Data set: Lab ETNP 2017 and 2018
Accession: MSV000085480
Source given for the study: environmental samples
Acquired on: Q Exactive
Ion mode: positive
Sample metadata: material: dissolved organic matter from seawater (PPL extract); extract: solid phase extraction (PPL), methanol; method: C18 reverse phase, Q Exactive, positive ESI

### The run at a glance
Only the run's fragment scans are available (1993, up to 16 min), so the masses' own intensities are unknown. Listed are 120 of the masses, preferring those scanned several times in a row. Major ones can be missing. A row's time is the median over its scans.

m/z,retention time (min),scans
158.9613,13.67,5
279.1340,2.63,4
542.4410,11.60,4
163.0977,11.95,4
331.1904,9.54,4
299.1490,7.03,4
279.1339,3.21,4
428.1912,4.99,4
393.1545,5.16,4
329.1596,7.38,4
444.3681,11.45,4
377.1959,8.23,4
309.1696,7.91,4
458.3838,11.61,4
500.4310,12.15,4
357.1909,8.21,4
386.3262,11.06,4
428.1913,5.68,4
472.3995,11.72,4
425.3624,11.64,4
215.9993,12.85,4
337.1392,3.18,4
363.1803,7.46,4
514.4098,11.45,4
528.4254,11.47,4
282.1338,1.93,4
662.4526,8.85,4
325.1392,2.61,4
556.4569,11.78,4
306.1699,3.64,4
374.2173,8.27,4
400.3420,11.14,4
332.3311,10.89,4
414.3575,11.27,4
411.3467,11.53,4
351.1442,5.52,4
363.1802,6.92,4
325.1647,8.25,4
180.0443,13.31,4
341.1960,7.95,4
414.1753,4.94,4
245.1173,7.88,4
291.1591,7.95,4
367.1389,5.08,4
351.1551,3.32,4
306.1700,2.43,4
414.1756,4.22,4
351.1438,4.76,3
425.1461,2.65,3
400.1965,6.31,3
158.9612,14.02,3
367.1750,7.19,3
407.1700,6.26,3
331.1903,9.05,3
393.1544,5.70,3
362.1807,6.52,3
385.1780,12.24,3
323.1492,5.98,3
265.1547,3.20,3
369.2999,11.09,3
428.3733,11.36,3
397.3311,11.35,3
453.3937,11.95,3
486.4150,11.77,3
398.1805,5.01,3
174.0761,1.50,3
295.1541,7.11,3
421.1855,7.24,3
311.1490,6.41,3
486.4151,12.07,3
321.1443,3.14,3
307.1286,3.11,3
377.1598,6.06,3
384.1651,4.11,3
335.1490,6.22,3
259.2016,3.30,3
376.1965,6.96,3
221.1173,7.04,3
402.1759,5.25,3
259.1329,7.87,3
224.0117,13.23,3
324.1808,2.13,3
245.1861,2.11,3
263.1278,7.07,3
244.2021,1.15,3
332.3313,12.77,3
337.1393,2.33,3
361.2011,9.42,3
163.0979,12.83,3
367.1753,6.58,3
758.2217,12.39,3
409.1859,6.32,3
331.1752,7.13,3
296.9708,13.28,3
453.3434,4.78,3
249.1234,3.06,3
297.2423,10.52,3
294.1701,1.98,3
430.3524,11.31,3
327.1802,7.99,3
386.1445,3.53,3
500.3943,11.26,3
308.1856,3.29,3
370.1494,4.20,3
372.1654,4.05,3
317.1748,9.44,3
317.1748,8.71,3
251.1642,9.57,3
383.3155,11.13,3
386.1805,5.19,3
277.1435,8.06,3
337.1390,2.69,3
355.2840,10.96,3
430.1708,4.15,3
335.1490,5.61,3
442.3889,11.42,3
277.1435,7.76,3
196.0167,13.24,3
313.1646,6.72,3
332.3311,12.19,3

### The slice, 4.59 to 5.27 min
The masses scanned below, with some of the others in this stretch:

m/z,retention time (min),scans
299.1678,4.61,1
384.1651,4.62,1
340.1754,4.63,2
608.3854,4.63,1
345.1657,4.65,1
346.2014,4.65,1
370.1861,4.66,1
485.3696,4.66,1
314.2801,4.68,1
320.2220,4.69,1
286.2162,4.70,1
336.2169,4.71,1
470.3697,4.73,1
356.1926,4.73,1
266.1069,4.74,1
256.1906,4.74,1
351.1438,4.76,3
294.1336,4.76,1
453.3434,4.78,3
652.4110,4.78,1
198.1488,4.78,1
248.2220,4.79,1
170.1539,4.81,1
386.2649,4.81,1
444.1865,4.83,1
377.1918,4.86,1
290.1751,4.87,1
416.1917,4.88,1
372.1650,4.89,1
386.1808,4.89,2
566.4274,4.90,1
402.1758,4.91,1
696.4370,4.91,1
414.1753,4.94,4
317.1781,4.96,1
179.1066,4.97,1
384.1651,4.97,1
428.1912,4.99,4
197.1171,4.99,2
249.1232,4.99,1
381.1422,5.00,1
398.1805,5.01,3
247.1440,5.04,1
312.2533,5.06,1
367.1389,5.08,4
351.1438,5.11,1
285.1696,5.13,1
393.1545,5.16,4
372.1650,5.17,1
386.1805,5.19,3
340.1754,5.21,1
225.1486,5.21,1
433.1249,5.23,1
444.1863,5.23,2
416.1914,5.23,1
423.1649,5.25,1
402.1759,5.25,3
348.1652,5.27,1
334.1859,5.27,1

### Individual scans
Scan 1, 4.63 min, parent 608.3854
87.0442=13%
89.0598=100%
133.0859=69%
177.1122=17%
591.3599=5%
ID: Level 3: C26H54O14 | [M+NH4]+ | HO-PEG13-OH or isomer | OCCOCCOCCOCCOCCOCCOCCOCCOCCOCCOCCOCCOCCO.
Fragment ions: m/z 87.0442 C4H7O2+; m/z 89.0598 C4H9O2+; m/z 133.0859 C6H13O3+; m/z 177.1122 C8H17O4+

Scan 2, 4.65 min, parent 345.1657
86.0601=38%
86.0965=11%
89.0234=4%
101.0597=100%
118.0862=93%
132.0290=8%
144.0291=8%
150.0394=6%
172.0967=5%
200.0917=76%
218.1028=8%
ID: Ion C15H25N2O7+, likely [M+H]+ of C15H24N2O7; structure open. Class: Carboxylic acids and derivatives.
Fragment ions: m/z 86.0601 C4H8NO+; m/z 86.0965 C5H12N+; m/z 89.0234 C3H5O3+; m/z 101.0597 C5H9O2+; m/z 118.0862 C5H12NO2+; m/z 132.0290 C4H6NO4+; m/z 144.0291 C5H6NO4+; m/z 150.0394 C4H8NO5+; m/z 172.0967 C8H14NO3+; m/z 200.0917 C9H14NO4+; m/z 218.1028 C9H16NO5+

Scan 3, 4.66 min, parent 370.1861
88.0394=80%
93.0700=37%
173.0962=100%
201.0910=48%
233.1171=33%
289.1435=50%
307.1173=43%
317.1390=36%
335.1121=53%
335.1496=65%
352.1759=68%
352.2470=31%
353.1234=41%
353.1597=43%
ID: Ion formula C18H28NO7+; adduct and structure open.
Fragment ions: m/z 93.0700 C7H9+; m/z 173.0962 C12H13O+; m/z 201.0910 C13H13O2+; m/z 233.1171 C14H17O3+; m/z 289.1435 C17H21O4+; m/z 307.1173 C16H19O6+; m/z 317.1390 C18H21O5+ (2 H2O + NH3 lost); m/z 335.1496 C18H23O6+ (H2O + NH3 lost); m/z 352.1759 C18H26NO6+ (H2O lost); m/z 353.1597 C18H25O7+ (NH3 lost)

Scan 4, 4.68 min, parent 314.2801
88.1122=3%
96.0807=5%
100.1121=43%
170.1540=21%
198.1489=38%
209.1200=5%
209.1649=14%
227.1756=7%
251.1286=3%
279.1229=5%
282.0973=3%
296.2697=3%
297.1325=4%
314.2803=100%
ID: Ion C17H36N3O2+, likely [M+H]+ of C17H35N3O2; structure open.
Fragment ions: m/z 88.1122 C5H14N+; m/z 96.0807 C6H10N+; m/z 100.1121 C6H14N+; m/z 170.1540 C10H20NO+; m/z 198.1489 C11H20NO2+; m/z 227.1756 C12H23N2O2+ (C5H13N lost); m/z 296.2697 C17H34N3O+ (H2O lost); m/z 314.2803 C17H36N3O2+ (precursor)
Candidates for C17H35N3O2 [M+H]+, with the chance of each: CCCCCNC(=O)CCCCC(=O)NCCCCCCN (in silico), p=0.16; none of these, p=0.84

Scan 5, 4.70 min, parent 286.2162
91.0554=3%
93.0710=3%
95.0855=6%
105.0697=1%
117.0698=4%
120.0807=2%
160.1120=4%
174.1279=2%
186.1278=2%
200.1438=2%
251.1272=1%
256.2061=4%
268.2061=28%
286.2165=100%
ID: Ion formula C19H28NO+; adduct and structure open.
Fragment ions: m/z 95.0855 C7H11+; m/z 105.0697 C8H9+; m/z 117.0698 C9H9+; m/z 120.0807 C8H10N+; m/z 160.1120 C11H14N+; m/z 174.1279 C12H16N+; m/z 186.1278 C13H16N+; m/z 200.1438 C14H18N+ (C5H10O lost); m/z 256.2061 C18H26N+ (CH2O lost); m/z 268.2061 C19H26N+ (H2O lost); m/z 286.2165 C19H28NO+ (precursor)

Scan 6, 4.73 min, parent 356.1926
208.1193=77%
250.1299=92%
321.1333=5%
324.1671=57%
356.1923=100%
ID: Best ion formula, uncertain: C14H30NO9+. A better scan would help confirm this.

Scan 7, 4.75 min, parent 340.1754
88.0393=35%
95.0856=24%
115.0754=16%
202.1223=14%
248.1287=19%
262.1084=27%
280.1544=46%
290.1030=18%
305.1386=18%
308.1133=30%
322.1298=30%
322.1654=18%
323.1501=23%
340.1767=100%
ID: Ion formula C17H26NO6+; adduct and structure open.
Fragment ions: m/z 88.0393 C3H6NO2+; m/z 95.0856 C7H11+; m/z 115.0754 C6H11O2+; m/z 202.1223 C13H16NO+; m/z 248.1287 C14H18NO3+ (C3H8O3 lost); m/z 262.1084 C14H16NO4+; m/z 280.1544 C15H22NO4+ (C2H4O2 lost); m/z 305.1386 C17H21O5+ (H2O + NH3 lost); m/z 322.1654 C17H24NO5+ (H2O lost); m/z 340.1767 C17H26NO6+ (precursor)

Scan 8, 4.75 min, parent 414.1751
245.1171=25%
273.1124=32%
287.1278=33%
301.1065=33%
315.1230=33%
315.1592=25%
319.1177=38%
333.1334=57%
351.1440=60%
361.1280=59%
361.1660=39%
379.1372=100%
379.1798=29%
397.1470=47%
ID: Ion C19H28NO9+, likely [M+NH4]+ of C19H24O9; structure open.
Fragment ions: m/z 245.1171 C15H17O3+; m/z 273.1124 C16H17O4+; m/z 287.1278 C17H19O4+; m/z 301.1065 C17H17O5+; m/z 315.1230 C18H19O5+; m/z 319.1177 C17H19O6+; m/z 333.1334 C18H21O6+; m/z 351.1440 C18H23O7+ (CH5NO2 lost); m/z 361.1280 C19H21O7+ (2 H2O + NH3 lost)

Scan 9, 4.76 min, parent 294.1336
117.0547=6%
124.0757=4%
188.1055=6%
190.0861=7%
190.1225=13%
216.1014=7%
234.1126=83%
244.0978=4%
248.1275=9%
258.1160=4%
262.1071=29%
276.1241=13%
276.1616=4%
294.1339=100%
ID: Ion formula C15H20NO5+; adduct and structure open.
Fragment ions: m/z 117.0547 C5H9O3+; m/z 124.0757 C7H10NO+; m/z 190.0861 C11H12NO2+; m/z 190.1225 C12H16NO+; m/z 216.1014 C13H14NO2+ (C2H6O3 lost); m/z 234.1126 C13H16NO3+ (C2H4O2 lost); m/z 244.0978 C14H14NO3+; m/z 248.1275 C14H18NO3+ (CH2O2 lost); m/z 262.1071 C14H16NO4+ (CH4O lost); m/z 294.1339 C15H20NO5+ (precursor)

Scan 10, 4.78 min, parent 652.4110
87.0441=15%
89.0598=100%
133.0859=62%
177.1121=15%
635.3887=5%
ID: C28H58O15, [M+NH4]+: HO-PEG14-OH or an isomer (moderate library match). OCCOCCOCCOCCOCCOCCOCCOCCOCCOCCOCCOCCOCCOCCO.
Fragment ions: m/z 87.0441 C4H7O2+; m/z 89.0598 C4H9O2+; m/z 133.0859 C6H13O3+; m/z 177.1121 C8H17O4+

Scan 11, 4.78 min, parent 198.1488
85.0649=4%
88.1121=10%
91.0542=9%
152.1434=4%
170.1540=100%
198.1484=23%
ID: Ion formula C11H20NO2+; adduct and structure open.
Fragment ions: m/z 85.0649 C5H9O+; m/z 88.1121 C5H14N+; m/z 91.0542 C7H7+; m/z 152.1434 C10H18N+ (CH2O2 lost); m/z 170.1540 C10H20NO+ (CO lost); m/z 198.1484 C11H20NO2+ (precursor)

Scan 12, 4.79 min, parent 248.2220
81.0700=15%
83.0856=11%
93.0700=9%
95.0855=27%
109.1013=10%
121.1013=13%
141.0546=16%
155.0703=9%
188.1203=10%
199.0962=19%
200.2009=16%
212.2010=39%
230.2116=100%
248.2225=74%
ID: Ion C13H30NO3+, likely [M+H]+ of C13H29NO3; structure open.
Fragment ions: m/z 81.0700 C6H9+; m/z 83.0856 C6H11+; m/z 93.0700 C7H9+; m/z 95.0855 C7H11+; m/z 109.1013 C8H13+; m/z 121.1013 C9H13+; m/z 200.2009 C12H26NO+ (CH4O2 lost); m/z 212.2010 C13H26NO+ (2 H2O lost); m/z 230.2116 C13H28NO2+ (H2O lost); m/z 248.2225 C13H30NO3+ (precursor)

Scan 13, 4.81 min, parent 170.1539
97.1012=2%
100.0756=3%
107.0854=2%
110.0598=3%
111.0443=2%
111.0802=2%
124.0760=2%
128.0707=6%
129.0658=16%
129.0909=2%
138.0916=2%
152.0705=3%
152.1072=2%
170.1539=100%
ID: Best ion formula, uncertain: C10H20NO+. May be an in-source fragment.

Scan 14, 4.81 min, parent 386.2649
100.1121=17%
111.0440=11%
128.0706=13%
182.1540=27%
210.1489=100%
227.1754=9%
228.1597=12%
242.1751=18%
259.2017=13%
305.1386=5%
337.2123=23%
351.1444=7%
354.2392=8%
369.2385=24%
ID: Ion C19H36N3O5+, likely [M+H]+ of C19H35N3O5; structure open.
Fragment ions: m/z 100.1121 C6H14N+; m/z 111.0440 C6H7O2+; m/z 128.0706 C6H10NO2+; m/z 182.1540 C11H20NO+; m/z 210.1489 C12H20NO2+; m/z 227.1754 C12H23N2O2+; m/z 228.1597 C12H22NO3+; m/z 242.1751 C13H24NO3+; m/z 259.2017 C13H27N2O3+; m/z 337.2123 C18H29N2O4+; m/z 354.2392 C18H32N3O4+ (CH4O lost); m/z 369.2385 C19H33N2O5+ (NH3 lost)

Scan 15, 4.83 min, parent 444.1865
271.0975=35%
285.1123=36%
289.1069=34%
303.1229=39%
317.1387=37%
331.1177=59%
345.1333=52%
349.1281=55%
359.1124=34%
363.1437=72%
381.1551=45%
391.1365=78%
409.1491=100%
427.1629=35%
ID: Ion C20H30NO10+, likely [M+NH4]+ of C20H26O10; structure open.
Fragment ions: m/z 285.1123 C17H17O4+; m/z 303.1229 C17H19O5+; m/z 317.1387 C18H21O5+; m/z 331.1177 C18H19O6+; m/z 345.1333 C19H21O6+; m/z 349.1281 C18H21O7+; m/z 359.1124 C19H19O7+; m/z 363.1437 C19H23O7+; m/z 381.1551 C19H25O8+ (CH5NO2 lost); m/z 409.1491 C20H25O9+ (H2O + NH3 lost)

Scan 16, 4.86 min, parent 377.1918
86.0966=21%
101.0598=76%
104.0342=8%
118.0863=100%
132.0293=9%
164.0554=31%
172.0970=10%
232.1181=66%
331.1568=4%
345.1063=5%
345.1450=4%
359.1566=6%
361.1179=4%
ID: By mass alone: 172.0970 C8H14NO3+, 118.0863 C5H12NO2+, 104.0342 C3H6NO3+, 101.0598 C5H9O2+, 86.0966 C5H12N+. Formula candidates: C16H29N2O8+, score 0.50.

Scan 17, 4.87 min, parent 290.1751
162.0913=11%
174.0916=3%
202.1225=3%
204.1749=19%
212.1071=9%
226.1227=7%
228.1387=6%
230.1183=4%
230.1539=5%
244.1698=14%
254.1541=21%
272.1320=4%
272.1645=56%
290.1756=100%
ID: Ion formula C17H24NO3+; adduct and structure open.
Fragment ions: m/z 162.0913 C10H12NO+; m/z 174.0916 C11H12NO+; m/z 202.1225 C13H16NO+ (C4H8O2 lost); m/z 204.1749 C14H22N+ (C3H2O3 lost); m/z 212.1071 C14H14NO+; m/z 226.1227 C15H16NO+; m/z 228.1387 C15H18NO+ (C2H6O2 lost); m/z 230.1183 C14H16NO2+ (C3H8O lost); m/z 230.1539 C15H20NO+ (C2H4O2 lost); m/z 244.1698 C16H22NO+ (CH2O2 lost); m/z 254.1541 C17H20NO+ (2 H2O lost); m/z 272.1645 C17H22NO2+ (H2O lost); m/z 290.1756 C17H24NO3+ (precursor)

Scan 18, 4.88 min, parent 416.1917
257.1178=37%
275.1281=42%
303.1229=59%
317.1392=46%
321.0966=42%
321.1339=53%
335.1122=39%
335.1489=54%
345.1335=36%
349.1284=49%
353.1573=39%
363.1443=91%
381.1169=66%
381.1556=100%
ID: Ion C19H30NO9+, likely [M+NH4]+ of C19H26O9; structure open.
Fragment ions: m/z 257.1178 C16H17O3+; m/z 275.1281 C16H19O4+; m/z 303.1229 C17H19O5+; m/z 317.1392 C18H21O5+; m/z 321.0966 C16H17O7+; m/z 321.1339 C17H21O6+; m/z 335.1122 C17H19O7+; m/z 335.1489 C18H23O6+; m/z 345.1335 C19H21O6+; m/z 349.1284 C18H21O7+; m/z 363.1443 C19H23O7+ (2 H2O + NH3 lost); m/z 381.1556 C19H25O8+ (H2O + NH3 lost)

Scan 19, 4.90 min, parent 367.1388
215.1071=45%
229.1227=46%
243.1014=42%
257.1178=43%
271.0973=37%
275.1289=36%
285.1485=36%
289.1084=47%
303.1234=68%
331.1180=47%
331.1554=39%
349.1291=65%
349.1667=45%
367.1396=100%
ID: Ion C18H23O8+, likely [M+H]+ of C18H22O8; structure open.
Fragment ions: m/z 215.1071 C14H15O2+; m/z 229.1227 C15H17O2+; m/z 243.1014 C15H15O3+; m/z 257.1178 C16H17O3+; m/z 271.0973 C16H15O4+; m/z 303.1234 C17H19O5+ (CH2O2 + H2O lost); m/z 331.1180 C18H19O6+ (2 H2O lost); m/z 349.1291 C18H21O7+ (H2O lost); m/z 367.1396 C18H23O8+ (precursor)

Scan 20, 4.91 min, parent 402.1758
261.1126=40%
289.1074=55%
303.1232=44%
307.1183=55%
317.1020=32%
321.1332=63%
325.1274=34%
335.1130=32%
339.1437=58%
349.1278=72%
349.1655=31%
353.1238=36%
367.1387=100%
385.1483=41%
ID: Ion formula C18H28NO9+; adduct and structure open.
Fragment ions: m/z 261.1126 C15H17O4+; m/z 289.1074 C16H17O5+; m/z 303.1232 C17H19O5+; m/z 307.1183 C16H19O6+; m/z 317.1020 C17H17O6+; m/z 321.1332 C17H21O6+; m/z 325.1274 C16H21O7+ (C2H7NO2 lost); m/z 335.1130 C17H19O7+; m/z 339.1437 C17H23O7+ (CH5NO2 lost); m/z 349.1278 C18H21O7+ (2 H2O + NH3 lost); m/z 353.1238 C17H21O8+; m/z 367.1387 C18H23O8+ (H2O + NH3 lost)

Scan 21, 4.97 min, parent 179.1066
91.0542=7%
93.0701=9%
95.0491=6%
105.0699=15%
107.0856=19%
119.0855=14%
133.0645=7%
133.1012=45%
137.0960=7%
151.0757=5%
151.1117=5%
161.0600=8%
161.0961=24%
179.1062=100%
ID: Ion formula C11H15O2+; adduct and structure open.
Fragment ions: m/z 91.0542 C7H7+ (C4H8O2 lost); m/z 93.0701 C7H9+ (C4H6O2 lost); m/z 95.0491 C6H7O+ (C5H8O lost); m/z 105.0699 C8H9+ (C3H6O2 lost); m/z 107.0856 C8H11+ (C3H4O2 lost); m/z 119.0855 C9H11+ (C2H4O2 lost); m/z 133.0645 C9H9O+ (C2H6O lost); m/z 133.1012 C10H13+ (CH2O2 lost); m/z 137.0960 C9H13O+ (C2H2O lost); m/z 151.0757 C9H11O2+ (C2H4 lost); m/z 151.1117 C10H15O+ (CO lost); m/z 161.0961 C11H13O+ (H2O lost); m/z 179.1062 C11H15O2+ (precursor)

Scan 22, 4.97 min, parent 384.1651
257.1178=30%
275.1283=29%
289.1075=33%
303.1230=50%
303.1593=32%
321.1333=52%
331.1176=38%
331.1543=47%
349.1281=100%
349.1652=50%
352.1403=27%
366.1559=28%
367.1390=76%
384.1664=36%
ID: Ion formula C18H26NO8+; adduct and structure open.
Fragment ions: m/z 257.1178 C16H17O3+; m/z 275.1283 C16H19O4+; m/z 289.1075 C16H17O5+; m/z 303.1230 C17H19O5+; m/z 321.1333 C17H21O6+ (CH5NO2 lost); m/z 331.1176 C18H19O6+ (2 H2O + NH3 lost); m/z 349.1281 C18H21O7+ (H2O + NH3 lost); m/z 366.1559 C18H24NO7+ (H2O lost); m/z 367.1390 C18H23O8+ (NH3 lost); m/z 384.1664 C18H26NO8+ (precursor)

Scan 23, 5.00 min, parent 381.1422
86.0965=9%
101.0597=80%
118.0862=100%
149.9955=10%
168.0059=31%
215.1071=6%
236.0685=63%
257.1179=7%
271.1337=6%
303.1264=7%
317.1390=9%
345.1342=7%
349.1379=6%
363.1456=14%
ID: By mass alone: 118.0862 C5H12NO2+, 101.0597 C5H9O2+, 86.0965 C5H12N+.

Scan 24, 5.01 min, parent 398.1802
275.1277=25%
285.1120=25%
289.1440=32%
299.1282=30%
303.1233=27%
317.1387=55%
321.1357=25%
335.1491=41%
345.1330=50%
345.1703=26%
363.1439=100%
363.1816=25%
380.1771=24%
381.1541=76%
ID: Ion C19H28NO8+, likely [M+NH4]+ of C19H24O8; structure open.
Fragment ions: m/z 275.1277 C16H19O4+; m/z 285.1120 C17H17O4+; m/z 289.1440 C17H21O4+; m/z 299.1282 C18H19O4+; m/z 303.1233 C17H19O5+; m/z 317.1387 C18H21O5+; m/z 335.1491 C18H23O6+ (CH5NO2 lost); m/z 345.1330 C19H21O6+ (2 H2O + NH3 lost); m/z 363.1439 C19H23O7+ (H2O + NH3 lost); m/z 381.1541 C19H25O8+ (NH3 lost)

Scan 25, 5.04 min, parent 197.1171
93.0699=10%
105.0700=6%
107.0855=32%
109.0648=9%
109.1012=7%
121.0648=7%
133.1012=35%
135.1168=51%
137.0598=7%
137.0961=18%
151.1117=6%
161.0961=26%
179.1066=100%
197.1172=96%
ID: [M+H]+, C11H16O3, CC1(C)CC(O)CC2(C)OC(=O)C=C12, Loliolide [level 2] No standard was run, so an isomer is possible.
Fragment ions: m/z 93.0699 C7H9+; m/z 105.0700 C8H9+ (C3H8O3 lost); m/z 107.0855 C8H11+ (C3H6O3 lost); m/z 109.0648 C7H9O+ (C4H8O2 lost); m/z 109.1012 C8H13+ (C3H4O3 lost); m/z 121.0648 C8H9O+ (C3H8O2 lost); m/z 133.1012 C10H13+ (CH2O2 + H2O lost); m/z 135.1168 C10H15+ (CH2O3 lost); m/z 137.0598 C8H9O2+ (C3H8O lost); m/z 137.0961 C9H13O+ (C2H4O2 lost); m/z 151.1117 C10H15O+ (CH2O2 lost); m/z 161.0961 C11H13O+ (2 H2O lost); m/z 179.1066 C11H15O2+ (H2O lost); m/z 197.1172 C11H17O3+ (precursor)

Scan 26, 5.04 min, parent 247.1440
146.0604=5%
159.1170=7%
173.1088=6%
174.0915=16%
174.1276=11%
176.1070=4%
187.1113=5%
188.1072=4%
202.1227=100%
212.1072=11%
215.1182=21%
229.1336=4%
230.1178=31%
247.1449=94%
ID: Ion formula C14H19N2O2+; adduct and structure open.
Fragment ions: m/z 146.0604 C9H8NO+; m/z 159.1170 C12H15+ (C2H4N2O2 lost); m/z 174.0915 C11H12NO+ (C3H7NO lost); m/z 174.1276 C12H16N+ (C2H3NO2 lost); m/z 176.1070 C11H14NO+ (C3H5NO lost); m/z 187.1113 C13H15O+ (CH4N2O lost); m/z 188.1072 C12H14NO+ (C2H5NO lost); m/z 202.1227 C13H16NO+ (CH3NO lost); m/z 212.1072 C14H14NO+ (H2O + NH3 lost); m/z 215.1182 C13H15N2O+ (CH4O lost); m/z 229.1336 C14H17N2O+ (H2O lost); m/z 230.1178 C14H16NO2+ (NH3 lost); m/z 247.1449 C14H19N2O2+ (precursor)

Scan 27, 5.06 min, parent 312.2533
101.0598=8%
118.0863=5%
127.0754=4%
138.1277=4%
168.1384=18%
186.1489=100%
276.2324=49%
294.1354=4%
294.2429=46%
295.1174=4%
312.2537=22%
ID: Ion C18H34NO3+, likely [M+H]+ of C18H33NO3; structure open.
Fragment ions: m/z 101.0598 C5H9O2+; m/z 118.0863 C5H12NO2+; m/z 127.0754 C7H11O2+; m/z 138.1277 C9H16N+; m/z 168.1384 C10H18NO+; m/z 186.1489 C10H20NO2+; m/z 276.2324 C18H30NO+ (2 H2O lost); m/z 294.2429 C18H32NO2+ (H2O lost); m/z 312.2537 C18H34NO3+ (precursor)

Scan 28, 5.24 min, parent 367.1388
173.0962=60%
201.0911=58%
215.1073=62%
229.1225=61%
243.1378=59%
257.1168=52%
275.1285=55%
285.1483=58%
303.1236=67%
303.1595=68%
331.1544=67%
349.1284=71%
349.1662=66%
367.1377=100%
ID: Ion formula C18H23O8+; adduct and structure open.
Fragment ions: m/z 173.0962 C12H13O+; m/z 201.0911 C13H13O2+; m/z 215.1073 C14H15O2+; m/z 229.1225 C15H17O2+; m/z 243.1378 C16H19O2+; m/z 257.1168 C16H17O3+; m/z 275.1285 C16H19O4+ (C2H4O4 lost); m/z 303.1236 C17H19O5+ (CH2O2 + H2O lost); m/z 349.1284 C18H21O7+ (H2O lost); m/z 367.1377 C18H23O8+ (precursor)

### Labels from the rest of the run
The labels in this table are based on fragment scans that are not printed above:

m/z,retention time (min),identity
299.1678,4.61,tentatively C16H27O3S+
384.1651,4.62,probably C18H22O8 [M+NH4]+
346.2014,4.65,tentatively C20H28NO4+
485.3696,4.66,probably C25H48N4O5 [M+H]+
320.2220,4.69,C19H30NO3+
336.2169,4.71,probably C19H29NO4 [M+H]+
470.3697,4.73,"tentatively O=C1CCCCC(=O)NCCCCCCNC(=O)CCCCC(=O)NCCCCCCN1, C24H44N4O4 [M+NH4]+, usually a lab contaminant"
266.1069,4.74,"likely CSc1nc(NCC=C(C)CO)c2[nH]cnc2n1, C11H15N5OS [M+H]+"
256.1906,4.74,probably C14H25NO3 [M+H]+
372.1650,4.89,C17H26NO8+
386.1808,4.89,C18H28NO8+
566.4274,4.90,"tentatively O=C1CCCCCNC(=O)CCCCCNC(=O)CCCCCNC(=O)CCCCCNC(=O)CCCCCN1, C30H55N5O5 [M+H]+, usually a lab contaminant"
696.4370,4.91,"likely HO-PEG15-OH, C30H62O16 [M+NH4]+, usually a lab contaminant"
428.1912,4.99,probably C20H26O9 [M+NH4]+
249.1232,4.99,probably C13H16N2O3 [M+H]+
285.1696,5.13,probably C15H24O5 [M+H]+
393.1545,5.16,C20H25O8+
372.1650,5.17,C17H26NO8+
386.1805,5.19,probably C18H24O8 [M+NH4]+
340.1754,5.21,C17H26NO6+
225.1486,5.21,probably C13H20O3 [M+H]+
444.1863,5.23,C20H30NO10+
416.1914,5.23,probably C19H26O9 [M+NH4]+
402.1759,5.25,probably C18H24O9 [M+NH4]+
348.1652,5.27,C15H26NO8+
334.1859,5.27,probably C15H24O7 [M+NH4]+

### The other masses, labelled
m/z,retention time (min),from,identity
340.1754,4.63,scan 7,C17H26NO6+
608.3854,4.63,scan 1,"tentatively HO-PEG13-OH or an isomer, C26H54O14 [M+NH4]+, usually a lab contaminant"
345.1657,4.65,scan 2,probably C15H24N2O7 [M+H]+
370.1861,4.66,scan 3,C18H28NO7+
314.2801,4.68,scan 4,probably C17H35N3O2 [M+H]+
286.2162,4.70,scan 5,C19H28NO+
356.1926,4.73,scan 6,tentatively C14H30NO9+
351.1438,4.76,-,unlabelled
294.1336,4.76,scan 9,C15H20NO5+
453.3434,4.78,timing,"probably [M+H]+ of the molecule that gives 470.3697 (tentatively O=C1CCCCC(=O)NCCCCCCNC(=O)CCCCC(=O)NCCCCCCN1), usually a lab contaminant"
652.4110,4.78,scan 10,"tentatively HO-PEG14-OH or an isomer, C28H58O15 [M+NH4]+, usually a lab contaminant"
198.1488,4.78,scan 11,C11H20NO2+
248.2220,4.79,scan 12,probably C13H29NO3 [M+H]+
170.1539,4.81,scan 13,tentatively C10H20NO+
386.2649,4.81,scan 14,probably C19H35N3O5 [M+H]+
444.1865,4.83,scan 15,probably C20H26O10 [M+NH4]+
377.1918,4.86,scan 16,unlabelled
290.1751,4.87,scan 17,C17H24NO3+
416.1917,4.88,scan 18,probably C19H26O9 [M+NH4]+
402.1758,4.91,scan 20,C18H28NO9+
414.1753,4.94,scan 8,probably C19H24O9 [M+NH4]+
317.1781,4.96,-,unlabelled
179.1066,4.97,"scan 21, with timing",probably [M+H-H2O]+ of the molecule that gives 197.1171 (putatively Loliolide)
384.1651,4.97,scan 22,C18H26NO8+
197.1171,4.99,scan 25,"putatively Loliolide, C11H16O3 [M+H]+"
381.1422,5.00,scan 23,unlabelled
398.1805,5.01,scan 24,probably C19H24O8 [M+NH4]+
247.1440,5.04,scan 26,C14H19N2O2+
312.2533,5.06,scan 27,probably C18H33NO3 [M+H]+
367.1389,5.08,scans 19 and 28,probably C18H22O8 [M+H]+
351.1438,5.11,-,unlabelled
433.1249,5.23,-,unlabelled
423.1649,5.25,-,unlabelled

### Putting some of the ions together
- At 4.73 min, 2 masses probably come from one molecule, tentatively O=C1CCCCC(=O)NCCCCCCNC(=O)CCCCC(=O)NCCCCCCN1 (C24H44N4O4), usually a lab contaminant: 470.3697 [M+NH4]+ and 453.3434 [M+H]+.
- At 4.99 min, 2 masses probably come from one molecule, putatively Loliolide (C11H16O3): 197.1171 [M+H]+ and 179.1066 [M+H-H2O]+.